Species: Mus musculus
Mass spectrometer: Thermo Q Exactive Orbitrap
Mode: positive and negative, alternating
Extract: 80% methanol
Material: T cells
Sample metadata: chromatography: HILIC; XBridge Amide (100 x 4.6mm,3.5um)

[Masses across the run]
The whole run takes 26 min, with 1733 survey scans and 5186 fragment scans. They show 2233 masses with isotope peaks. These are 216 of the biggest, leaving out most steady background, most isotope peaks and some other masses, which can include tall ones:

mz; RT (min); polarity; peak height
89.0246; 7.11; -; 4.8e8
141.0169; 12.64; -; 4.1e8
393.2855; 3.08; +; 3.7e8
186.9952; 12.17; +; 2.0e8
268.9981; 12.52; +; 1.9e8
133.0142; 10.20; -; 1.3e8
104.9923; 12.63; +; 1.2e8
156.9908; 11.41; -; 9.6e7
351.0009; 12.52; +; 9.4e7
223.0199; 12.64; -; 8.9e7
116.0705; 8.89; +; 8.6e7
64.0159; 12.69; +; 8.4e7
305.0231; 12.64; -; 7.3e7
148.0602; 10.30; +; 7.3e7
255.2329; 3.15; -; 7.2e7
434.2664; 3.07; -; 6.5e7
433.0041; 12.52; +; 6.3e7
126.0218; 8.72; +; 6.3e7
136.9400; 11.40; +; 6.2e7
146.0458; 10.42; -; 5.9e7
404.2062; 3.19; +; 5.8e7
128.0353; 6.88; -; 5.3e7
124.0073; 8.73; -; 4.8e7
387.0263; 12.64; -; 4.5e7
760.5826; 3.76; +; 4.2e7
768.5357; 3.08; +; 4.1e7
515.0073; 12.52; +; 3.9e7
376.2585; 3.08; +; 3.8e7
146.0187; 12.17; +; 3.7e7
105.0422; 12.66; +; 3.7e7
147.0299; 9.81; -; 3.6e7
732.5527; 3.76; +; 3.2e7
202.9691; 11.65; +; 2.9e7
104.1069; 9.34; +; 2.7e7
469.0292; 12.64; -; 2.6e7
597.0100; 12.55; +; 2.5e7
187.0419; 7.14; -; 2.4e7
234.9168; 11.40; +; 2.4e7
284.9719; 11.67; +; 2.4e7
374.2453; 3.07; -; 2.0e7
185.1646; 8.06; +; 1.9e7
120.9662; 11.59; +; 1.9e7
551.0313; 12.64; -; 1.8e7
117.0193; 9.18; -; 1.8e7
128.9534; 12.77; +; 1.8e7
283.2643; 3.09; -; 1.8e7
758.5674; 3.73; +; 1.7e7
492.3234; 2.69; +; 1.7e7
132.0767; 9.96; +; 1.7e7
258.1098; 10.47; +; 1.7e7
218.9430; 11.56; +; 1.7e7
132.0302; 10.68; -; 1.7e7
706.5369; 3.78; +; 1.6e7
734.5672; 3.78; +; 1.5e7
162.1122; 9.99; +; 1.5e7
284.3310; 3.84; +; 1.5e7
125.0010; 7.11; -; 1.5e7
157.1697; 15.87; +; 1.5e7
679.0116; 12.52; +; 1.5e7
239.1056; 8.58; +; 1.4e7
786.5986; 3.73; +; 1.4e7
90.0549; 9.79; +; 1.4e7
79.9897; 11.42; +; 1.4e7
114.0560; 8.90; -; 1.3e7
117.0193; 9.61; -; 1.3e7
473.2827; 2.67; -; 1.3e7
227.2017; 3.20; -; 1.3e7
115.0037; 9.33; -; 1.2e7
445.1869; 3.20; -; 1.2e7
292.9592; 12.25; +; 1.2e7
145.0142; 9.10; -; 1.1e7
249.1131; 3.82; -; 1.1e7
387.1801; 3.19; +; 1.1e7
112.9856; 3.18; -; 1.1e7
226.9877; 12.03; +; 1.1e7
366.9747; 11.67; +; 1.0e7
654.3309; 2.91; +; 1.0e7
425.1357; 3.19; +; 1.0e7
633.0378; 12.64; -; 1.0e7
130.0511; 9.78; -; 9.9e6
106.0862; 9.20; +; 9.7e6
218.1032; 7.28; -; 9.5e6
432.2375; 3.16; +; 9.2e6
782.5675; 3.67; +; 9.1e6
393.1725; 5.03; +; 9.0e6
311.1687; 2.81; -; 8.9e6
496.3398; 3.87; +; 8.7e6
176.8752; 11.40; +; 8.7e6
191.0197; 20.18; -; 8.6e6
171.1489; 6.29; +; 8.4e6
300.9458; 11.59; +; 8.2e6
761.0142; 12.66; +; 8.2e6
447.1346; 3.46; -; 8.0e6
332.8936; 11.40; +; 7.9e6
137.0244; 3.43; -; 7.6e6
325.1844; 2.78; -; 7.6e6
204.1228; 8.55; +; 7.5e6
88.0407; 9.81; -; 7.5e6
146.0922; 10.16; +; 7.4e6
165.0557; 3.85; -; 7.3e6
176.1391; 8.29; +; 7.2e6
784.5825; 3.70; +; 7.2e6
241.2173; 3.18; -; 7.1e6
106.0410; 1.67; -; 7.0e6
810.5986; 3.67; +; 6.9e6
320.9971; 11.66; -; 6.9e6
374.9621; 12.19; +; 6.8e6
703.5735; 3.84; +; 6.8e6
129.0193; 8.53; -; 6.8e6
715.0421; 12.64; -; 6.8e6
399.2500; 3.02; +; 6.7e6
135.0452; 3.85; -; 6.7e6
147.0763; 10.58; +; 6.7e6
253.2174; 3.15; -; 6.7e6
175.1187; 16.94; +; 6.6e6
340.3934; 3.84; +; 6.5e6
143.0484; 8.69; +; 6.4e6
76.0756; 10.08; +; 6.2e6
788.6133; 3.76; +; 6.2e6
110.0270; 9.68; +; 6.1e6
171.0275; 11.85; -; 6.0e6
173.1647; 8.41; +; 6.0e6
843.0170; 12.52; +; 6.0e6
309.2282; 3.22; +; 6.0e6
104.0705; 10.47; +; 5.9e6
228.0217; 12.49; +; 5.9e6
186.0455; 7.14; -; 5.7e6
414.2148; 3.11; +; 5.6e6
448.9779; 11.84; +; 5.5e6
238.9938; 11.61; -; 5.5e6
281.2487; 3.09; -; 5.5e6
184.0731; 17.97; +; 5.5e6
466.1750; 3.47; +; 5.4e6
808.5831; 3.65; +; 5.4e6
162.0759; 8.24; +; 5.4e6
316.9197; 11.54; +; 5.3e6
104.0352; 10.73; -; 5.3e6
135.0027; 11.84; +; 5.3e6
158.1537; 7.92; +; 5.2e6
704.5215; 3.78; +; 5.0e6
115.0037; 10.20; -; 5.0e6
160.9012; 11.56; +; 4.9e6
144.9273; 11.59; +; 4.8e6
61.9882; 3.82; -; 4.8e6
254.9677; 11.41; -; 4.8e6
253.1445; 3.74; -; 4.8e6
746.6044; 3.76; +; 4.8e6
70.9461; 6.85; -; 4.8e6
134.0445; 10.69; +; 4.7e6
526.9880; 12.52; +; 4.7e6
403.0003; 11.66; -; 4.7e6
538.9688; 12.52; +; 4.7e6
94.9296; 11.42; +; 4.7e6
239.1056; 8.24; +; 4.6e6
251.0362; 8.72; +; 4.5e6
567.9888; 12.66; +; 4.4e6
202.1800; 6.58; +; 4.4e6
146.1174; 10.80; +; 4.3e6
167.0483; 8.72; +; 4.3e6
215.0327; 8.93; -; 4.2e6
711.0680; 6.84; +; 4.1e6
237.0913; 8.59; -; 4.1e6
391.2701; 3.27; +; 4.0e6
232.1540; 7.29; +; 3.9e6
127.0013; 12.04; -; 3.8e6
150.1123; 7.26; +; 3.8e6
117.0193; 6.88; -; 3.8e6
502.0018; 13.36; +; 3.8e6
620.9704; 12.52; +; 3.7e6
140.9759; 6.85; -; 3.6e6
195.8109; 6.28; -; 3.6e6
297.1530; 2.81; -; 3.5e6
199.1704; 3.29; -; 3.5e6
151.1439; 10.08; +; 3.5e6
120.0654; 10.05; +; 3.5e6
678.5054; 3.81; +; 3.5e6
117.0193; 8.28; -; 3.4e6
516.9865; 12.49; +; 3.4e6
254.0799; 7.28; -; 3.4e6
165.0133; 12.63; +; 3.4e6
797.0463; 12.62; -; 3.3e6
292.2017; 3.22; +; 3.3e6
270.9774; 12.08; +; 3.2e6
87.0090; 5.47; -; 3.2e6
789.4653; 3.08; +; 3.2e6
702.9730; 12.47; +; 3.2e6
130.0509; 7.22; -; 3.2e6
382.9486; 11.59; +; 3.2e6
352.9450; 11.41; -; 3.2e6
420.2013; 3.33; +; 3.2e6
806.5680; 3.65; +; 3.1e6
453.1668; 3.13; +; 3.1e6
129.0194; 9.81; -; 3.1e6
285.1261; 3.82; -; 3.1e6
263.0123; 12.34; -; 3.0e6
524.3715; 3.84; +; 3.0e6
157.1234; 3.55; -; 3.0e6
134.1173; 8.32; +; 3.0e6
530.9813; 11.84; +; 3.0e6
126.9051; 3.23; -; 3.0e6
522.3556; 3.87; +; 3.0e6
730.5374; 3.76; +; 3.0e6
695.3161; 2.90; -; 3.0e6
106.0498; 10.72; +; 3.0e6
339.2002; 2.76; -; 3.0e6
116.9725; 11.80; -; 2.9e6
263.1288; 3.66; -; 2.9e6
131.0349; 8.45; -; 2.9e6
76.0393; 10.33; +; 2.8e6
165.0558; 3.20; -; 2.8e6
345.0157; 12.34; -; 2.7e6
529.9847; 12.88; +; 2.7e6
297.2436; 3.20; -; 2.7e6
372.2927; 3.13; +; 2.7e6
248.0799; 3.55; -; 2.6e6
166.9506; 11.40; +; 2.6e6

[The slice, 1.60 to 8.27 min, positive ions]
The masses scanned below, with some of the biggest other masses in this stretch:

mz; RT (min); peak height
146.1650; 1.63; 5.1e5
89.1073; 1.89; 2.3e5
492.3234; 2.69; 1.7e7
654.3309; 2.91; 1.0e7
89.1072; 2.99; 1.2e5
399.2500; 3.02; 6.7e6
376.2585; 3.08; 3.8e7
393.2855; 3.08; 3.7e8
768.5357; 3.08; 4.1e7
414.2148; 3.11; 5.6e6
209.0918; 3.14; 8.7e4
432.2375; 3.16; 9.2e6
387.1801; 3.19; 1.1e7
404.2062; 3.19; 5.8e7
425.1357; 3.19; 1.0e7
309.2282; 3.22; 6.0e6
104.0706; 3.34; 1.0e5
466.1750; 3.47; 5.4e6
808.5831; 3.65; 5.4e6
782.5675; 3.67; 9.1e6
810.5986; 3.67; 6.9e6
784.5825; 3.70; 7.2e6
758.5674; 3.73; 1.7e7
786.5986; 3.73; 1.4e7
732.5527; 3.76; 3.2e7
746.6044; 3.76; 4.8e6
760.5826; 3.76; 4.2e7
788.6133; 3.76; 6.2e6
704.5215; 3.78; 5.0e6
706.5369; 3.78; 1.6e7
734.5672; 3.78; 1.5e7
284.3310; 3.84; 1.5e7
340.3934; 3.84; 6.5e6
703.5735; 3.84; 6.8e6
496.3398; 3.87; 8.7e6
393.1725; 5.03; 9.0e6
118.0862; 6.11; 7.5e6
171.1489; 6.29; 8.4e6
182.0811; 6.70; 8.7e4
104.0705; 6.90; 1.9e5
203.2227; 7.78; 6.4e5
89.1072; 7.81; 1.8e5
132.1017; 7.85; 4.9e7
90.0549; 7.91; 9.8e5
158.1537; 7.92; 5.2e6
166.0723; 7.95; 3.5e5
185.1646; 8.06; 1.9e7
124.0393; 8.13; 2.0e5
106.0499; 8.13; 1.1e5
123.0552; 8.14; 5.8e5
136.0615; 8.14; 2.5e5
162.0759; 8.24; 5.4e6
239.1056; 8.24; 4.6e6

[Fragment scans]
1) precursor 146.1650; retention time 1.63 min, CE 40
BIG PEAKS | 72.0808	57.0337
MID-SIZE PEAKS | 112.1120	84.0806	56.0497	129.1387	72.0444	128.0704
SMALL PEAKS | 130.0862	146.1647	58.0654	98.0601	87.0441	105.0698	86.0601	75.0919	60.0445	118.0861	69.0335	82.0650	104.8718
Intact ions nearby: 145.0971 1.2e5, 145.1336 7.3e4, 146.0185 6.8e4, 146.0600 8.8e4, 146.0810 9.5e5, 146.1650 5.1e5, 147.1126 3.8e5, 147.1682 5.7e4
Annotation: C7H20N3+; most likely C7H19N3 as [M+H]+. No structure assigned. Confidence 0.95. Class: Organonitrogen compounds.
Peak formulas, by exact mass: m/z 146.1647 C7H20N3+ precursor | m/z 129.1387 C7H17N2+ | m/z 75.0919 C3H11N2+ | m/z 72.0808 C4H10N+ | m/z 58.0654 C3H8N+ | m/z 56.0497 C3H6N+
Possible structures for C7H19N3 [M+H]+ (probability): spermidine, NCCCCNCCCN: 0.39 | not listed: 0.61

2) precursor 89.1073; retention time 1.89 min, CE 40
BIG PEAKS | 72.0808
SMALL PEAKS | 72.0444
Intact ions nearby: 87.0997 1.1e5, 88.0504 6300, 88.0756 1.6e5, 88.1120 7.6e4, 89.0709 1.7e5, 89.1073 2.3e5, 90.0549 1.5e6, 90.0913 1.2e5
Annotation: C4H13N2+; most likely C4H12N2 as [M+H]+. No structure assigned. Confidence 0.75. Class: Organonitrogen compounds.
Peak formulas, by exact mass: m/z 72.0808 C4H10N+
Possible structures for C4H12N2 [M+H]+ (probability): Putrescine, NCCCCN: 0.16 | 1,1-Dimethylethylenediamine, CN(C)CCN: 0.04 | N'-methylpropane-1,3-diamine, CNCCCN: 0.04 | N-Ethylethylenediamine, CCNCCN: 0.04 | not listed: 0.72

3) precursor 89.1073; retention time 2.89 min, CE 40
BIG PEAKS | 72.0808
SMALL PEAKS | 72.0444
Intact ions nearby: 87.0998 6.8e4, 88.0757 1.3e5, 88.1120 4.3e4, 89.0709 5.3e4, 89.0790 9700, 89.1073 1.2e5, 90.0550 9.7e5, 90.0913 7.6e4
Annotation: C4H13N2+; most likely C4H12N2 as [M+H]+. No structure assigned. Confidence 0.91. Class: Organonitrogen compounds.
Peak formulas, by exact mass: m/z 72.0808 C4H10N+
Possible structures for C4H12N2 [M+H]+ (probability): Putrescine, NCCCCN: 0.36 | 1,1-Dimethylethylenediamine, CN(C)CCN: 0.05 | not listed: 0.59

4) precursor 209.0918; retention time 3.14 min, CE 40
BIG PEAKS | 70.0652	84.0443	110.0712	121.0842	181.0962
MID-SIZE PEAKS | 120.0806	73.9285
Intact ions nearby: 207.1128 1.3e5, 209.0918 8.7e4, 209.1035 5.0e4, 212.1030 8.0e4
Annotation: Ion formula C10H13N2O3+; adduct and structure open. Confidence 0.99. Class: Carboxylic acids and derivatives.
Peak formulas, by exact mass: m/z 181.0962 C9H13N2O2+ | m/z 120.0806 C8H10N+ | m/z 84.0443 C4H6NO+ | m/z 70.0652 C4H8N+
Possible structures (probability): Cyclo(Pro-Glu), O=C(O)CCC1NC(=O)C2CCCN2C1=O as [M+H-H2O]+: 0.22 | 1,7-diazatricyclo[7.3.0.03,7]dodecane-2,6,8-trione, O=C1C2CCC(=O)N2C(=O)C2CCCN12 as [M+H]+: 0.04 | CC1NC(C(=O)N2CCCC2C(=O)O)=CO1 as [M+H-H2O]+: 0.04 | not listed: 0.70

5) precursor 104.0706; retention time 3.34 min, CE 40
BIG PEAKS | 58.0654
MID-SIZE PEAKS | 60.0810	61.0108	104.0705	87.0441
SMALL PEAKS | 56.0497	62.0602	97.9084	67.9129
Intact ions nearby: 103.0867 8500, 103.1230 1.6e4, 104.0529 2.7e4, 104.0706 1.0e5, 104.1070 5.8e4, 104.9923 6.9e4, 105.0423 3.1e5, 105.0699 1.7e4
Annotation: Ion formula C4H10NO2+; adduct and structure open. Confidence 1.00. Class: Carboxylic acids and derivatives.
Peak formulas, by exact mass: m/z 104.0705 C4H10NO2+ precursor | m/z 87.0441 C4H7O2+ | m/z 62.0602 C2H8NO+ | m/z 60.0810 C3H10N+ | m/z 58.0654 C3H8N+ | m/z 56.0497 C3H6N+

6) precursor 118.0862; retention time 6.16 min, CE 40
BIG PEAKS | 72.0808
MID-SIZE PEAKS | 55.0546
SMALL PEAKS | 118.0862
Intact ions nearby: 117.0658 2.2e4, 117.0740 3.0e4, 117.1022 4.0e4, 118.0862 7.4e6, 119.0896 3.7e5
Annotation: Ion formula C5H12NO2+; adduct and structure open. Confidence 1.00. Class: Carboxylic acids and derivatives.
Peak formulas, by exact mass: m/z 118.0862 C5H12NO2+ precursor | m/z 72.0808 C4H10N+ | m/z 55.0546 C4H7+

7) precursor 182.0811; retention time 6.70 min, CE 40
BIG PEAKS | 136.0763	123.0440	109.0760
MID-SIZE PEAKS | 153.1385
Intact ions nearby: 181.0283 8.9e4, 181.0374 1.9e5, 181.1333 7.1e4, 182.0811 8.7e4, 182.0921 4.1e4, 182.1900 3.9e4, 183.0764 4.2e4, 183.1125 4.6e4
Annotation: C9H12NO3+; most likely C9H11NO3 as [M+H]+. No structure assigned. Confidence 0.86. The spectrum may be mixed.
Peak formulas, by exact mass: m/z 136.0763 C8H10NO+ | m/z 123.0440 C7H7O2+
Possible structures for C9H11NO3 [M+H]+ (probability): o-Tyrosine, NC(Cc1ccccc1O)C(=O)O: 0.36 | 3-Hydroxyphenylalanine, NC(Cc1cccc(O)c1)C(=O)O: 0.08 | Adrenalone, CNCC(=O)c1ccc(O)c(O)c1: 0.06 | not listed: 0.50

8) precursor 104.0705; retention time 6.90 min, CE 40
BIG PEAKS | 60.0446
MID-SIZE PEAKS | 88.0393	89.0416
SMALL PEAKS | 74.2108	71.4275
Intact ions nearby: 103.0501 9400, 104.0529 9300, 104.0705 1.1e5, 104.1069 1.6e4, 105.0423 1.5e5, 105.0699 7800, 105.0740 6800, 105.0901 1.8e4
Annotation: Ion formula C4H10NO2+; adduct and structure open. Confidence 0.99.
Peak formulas, by exact mass: m/z 88.0393 C3H6NO2+ | m/z 60.0446 C2H6NO+

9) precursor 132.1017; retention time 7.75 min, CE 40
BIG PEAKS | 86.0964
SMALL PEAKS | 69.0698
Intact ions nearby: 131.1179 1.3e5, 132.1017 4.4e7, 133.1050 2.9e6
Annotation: C6H14NO2+; most likely C6H13NO2 as [M+H]+. No structure assigned. Confidence 0.78. Class: Carboxylic acids and derivatives.
Peak formulas, by exact mass: m/z 86.0964 C5H12N+ | m/z 69.0698 C5H9+
Possible structures for C6H13NO2 [M+H]+ (probability): Leucine, CC(C)CC(N)C(=O)O: 0.36 | Isoleucine, CCC(C)C(N)C(=O)O: 0.08 | Norleucine, CCCCC(N)C(=O)O: 0.03 | not listed: 0.53

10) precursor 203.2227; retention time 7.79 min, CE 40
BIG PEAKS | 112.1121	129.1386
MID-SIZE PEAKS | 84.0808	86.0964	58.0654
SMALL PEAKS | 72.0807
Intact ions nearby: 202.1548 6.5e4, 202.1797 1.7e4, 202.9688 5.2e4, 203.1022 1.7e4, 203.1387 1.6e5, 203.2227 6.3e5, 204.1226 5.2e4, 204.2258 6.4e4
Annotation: Ion formula C10H27N4+; adduct and structure open. Some main peaks are unassigned, so the spectrum may be mixed.

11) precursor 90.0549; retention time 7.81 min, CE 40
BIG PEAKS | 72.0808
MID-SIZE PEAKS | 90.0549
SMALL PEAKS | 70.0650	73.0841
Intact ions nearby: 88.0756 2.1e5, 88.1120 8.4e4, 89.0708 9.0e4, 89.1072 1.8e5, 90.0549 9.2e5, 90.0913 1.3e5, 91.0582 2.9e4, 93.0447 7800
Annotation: Ion formula C3H8NO2+; adduct and structure open. Some main peaks are unassigned, so the spectrum may be mixed.

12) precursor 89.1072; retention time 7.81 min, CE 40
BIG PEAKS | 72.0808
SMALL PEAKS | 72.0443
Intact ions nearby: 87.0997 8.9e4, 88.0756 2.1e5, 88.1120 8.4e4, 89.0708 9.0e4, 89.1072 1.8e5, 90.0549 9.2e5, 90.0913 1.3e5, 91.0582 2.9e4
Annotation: Tentatively Putrescine, NCCCCN or a related isomer (C4H12N2, [M+H]+). Confidence 0.62. Class: Organonitrogen compounds.
Peak formulas, by exact mass: m/z 72.0808 C4H10N+
Possible structures for C4H12N2 [M+H]+ (probability): Putrescine, NCCCCN: 0.46 | not listed: 0.54

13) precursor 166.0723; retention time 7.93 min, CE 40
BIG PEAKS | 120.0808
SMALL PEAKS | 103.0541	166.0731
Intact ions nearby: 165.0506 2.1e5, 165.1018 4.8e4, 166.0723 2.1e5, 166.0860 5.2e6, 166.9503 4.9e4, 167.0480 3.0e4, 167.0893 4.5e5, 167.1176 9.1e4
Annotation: Best ion formula, uncertain: C6H8N5O+. Some main peaks are unassigned, so the spectrum may be mixed. The spectrum may be mixed.

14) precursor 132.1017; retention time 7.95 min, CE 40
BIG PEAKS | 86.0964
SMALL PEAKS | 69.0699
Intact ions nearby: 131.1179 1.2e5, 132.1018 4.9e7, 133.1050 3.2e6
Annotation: C6H14NO2+; most likely C6H13NO2 as [M+H]+. No structure assigned. Confidence 0.78. Class: Carboxylic acids and derivatives.
Peak formulas, by exact mass: m/z 86.0964 C5H12N+ | m/z 69.0699 C5H9+
Possible structures for C6H13NO2 [M+H]+ (probability): Leucine, CC(C)CC(N)C(=O)O: 0.36 | Isoleucine, CCC(C)C(N)C(=O)O: 0.08 | Norleucine, CCCCC(N)C(=O)O: 0.03 | not listed: 0.53

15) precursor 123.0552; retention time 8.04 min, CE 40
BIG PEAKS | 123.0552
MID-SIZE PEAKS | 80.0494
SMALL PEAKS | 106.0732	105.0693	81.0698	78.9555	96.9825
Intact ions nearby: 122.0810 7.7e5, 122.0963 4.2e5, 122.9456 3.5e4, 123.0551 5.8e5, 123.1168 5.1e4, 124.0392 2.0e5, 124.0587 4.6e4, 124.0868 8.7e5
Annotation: C6H7N2O+; most likely C6H6N2O as [M+H]+. No structure assigned. This scan alone may not settle the call. Confidence 0.73.
Peak formulas, by exact mass: m/z 123.0552 C6H7N2O+ precursor | m/z 80.0494 C5H6N+
Possible structures for C6H6N2O [M+H]+ (probability): Isonicotinamide, NC(=O)c1ccncc1: 0.39 | Nicotinamide, NC(=O)c1cccnc1: 0.24 | 4H-pyrrolo[1,2-e][1,2,5]oxadiazine, C1=NOc2cccn2C1: 0.04 | not listed: 0.33

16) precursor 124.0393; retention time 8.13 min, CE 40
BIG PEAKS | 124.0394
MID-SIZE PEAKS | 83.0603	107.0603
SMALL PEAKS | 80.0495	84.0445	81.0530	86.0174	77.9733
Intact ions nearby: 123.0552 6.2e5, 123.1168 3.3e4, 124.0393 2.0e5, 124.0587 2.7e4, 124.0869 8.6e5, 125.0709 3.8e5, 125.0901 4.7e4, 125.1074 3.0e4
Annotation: Best ion formula, uncertain: C6H6NO2+. The spectrum may be mixed.

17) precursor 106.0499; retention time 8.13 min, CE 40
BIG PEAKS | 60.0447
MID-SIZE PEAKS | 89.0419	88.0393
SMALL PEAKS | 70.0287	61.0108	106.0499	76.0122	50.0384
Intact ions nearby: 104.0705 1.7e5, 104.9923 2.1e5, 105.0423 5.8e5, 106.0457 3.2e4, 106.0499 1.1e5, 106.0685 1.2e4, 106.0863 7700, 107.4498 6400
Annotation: [M+H]+ of C3H7NO3; best candidate, uncertain: SERINE, NC(CO)C(=O)O. Confidence 0.50. Class: Carboxylic acids and derivatives.
Peak formulas, by exact mass: m/z 106.0499 C3H8NO3+ precursor | m/z 88.0393 C3H6NO2+ | m/z 70.0287 C3H4NO+ | m/z 60.0447 C2H6NO+
Possible structures for C3H7NO3 [M+H]+ (probability): SERINE, NC(CO)C(=O)O: 0.50 | not listed: 0.50

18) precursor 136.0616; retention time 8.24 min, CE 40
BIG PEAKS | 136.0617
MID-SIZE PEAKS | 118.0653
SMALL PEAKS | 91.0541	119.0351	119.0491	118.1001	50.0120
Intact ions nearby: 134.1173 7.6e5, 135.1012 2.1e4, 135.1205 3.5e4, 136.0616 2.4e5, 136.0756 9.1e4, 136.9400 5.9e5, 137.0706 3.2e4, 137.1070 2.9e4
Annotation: Ion formula C5H6N5+; adduct and structure open.

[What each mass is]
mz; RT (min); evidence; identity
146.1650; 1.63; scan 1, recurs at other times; probably C7H19N3 [M+H]+ (perhaps background, or a peak's tail)
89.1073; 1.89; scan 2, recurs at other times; probably C4H12N2 [M+H]+ (perhaps background, or a peak's tail)
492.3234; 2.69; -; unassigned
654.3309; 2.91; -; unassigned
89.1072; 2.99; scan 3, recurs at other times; probably C4H12N2 [M+H]+ (perhaps background, or a peak's tail)
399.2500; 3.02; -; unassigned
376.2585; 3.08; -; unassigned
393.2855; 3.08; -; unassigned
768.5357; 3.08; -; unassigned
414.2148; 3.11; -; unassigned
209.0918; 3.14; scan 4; C10H13N2O3+
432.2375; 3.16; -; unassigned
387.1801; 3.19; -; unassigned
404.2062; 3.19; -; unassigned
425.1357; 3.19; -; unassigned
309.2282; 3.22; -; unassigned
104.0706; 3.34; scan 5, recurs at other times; C4H10NO2+ (perhaps background, or a peak's tail)
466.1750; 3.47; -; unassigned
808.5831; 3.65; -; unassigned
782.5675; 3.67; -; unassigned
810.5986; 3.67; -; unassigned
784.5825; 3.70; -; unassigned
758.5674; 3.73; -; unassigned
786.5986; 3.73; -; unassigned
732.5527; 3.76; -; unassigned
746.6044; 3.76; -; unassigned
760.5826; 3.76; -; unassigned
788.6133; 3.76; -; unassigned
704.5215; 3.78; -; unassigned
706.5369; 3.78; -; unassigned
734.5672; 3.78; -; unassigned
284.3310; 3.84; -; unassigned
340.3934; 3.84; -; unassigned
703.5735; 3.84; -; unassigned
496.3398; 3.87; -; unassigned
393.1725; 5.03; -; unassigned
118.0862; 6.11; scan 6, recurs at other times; C5H12NO2+ (perhaps background, or a peak's tail)
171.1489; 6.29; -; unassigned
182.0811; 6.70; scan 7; probably C9H11NO3 [M+H]+ (the spectrum may be mixed)
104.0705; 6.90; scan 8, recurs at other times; C4H10NO2+ (perhaps background, or a peak's tail)
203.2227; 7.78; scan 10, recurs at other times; probably C10H27N4+ (the spectrum may be mixed) (perhaps background, or a peak's tail)
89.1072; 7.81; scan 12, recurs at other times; tentatively Putrescine or an isomer, C4H12N2 [M+H]+ (perhaps background, or a peak's tail)
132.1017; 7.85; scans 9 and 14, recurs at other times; probably C6H13NO2 [M+H]+ (perhaps background, or a peak's tail)
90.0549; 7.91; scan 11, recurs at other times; probably C3H8NO2+ (the spectrum may be mixed) (perhaps background, or a peak's tail)
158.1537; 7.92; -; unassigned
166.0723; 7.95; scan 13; tentatively C6H8N5O+ (the spectrum may be mixed)
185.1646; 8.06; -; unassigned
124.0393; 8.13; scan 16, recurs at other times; tentatively C6H6NO2+ (the spectrum may be mixed) (perhaps background, or a peak's tail)
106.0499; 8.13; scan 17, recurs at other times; tentatively SERINE, C3H7NO3 [M+H]+ (perhaps background, or a peak's tail)
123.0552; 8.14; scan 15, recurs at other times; probably C6H6N2O [M+H]+ (perhaps background, or a peak's tail)
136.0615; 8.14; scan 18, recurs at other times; probably C5H6N5+ (perhaps background, or a peak's tail)
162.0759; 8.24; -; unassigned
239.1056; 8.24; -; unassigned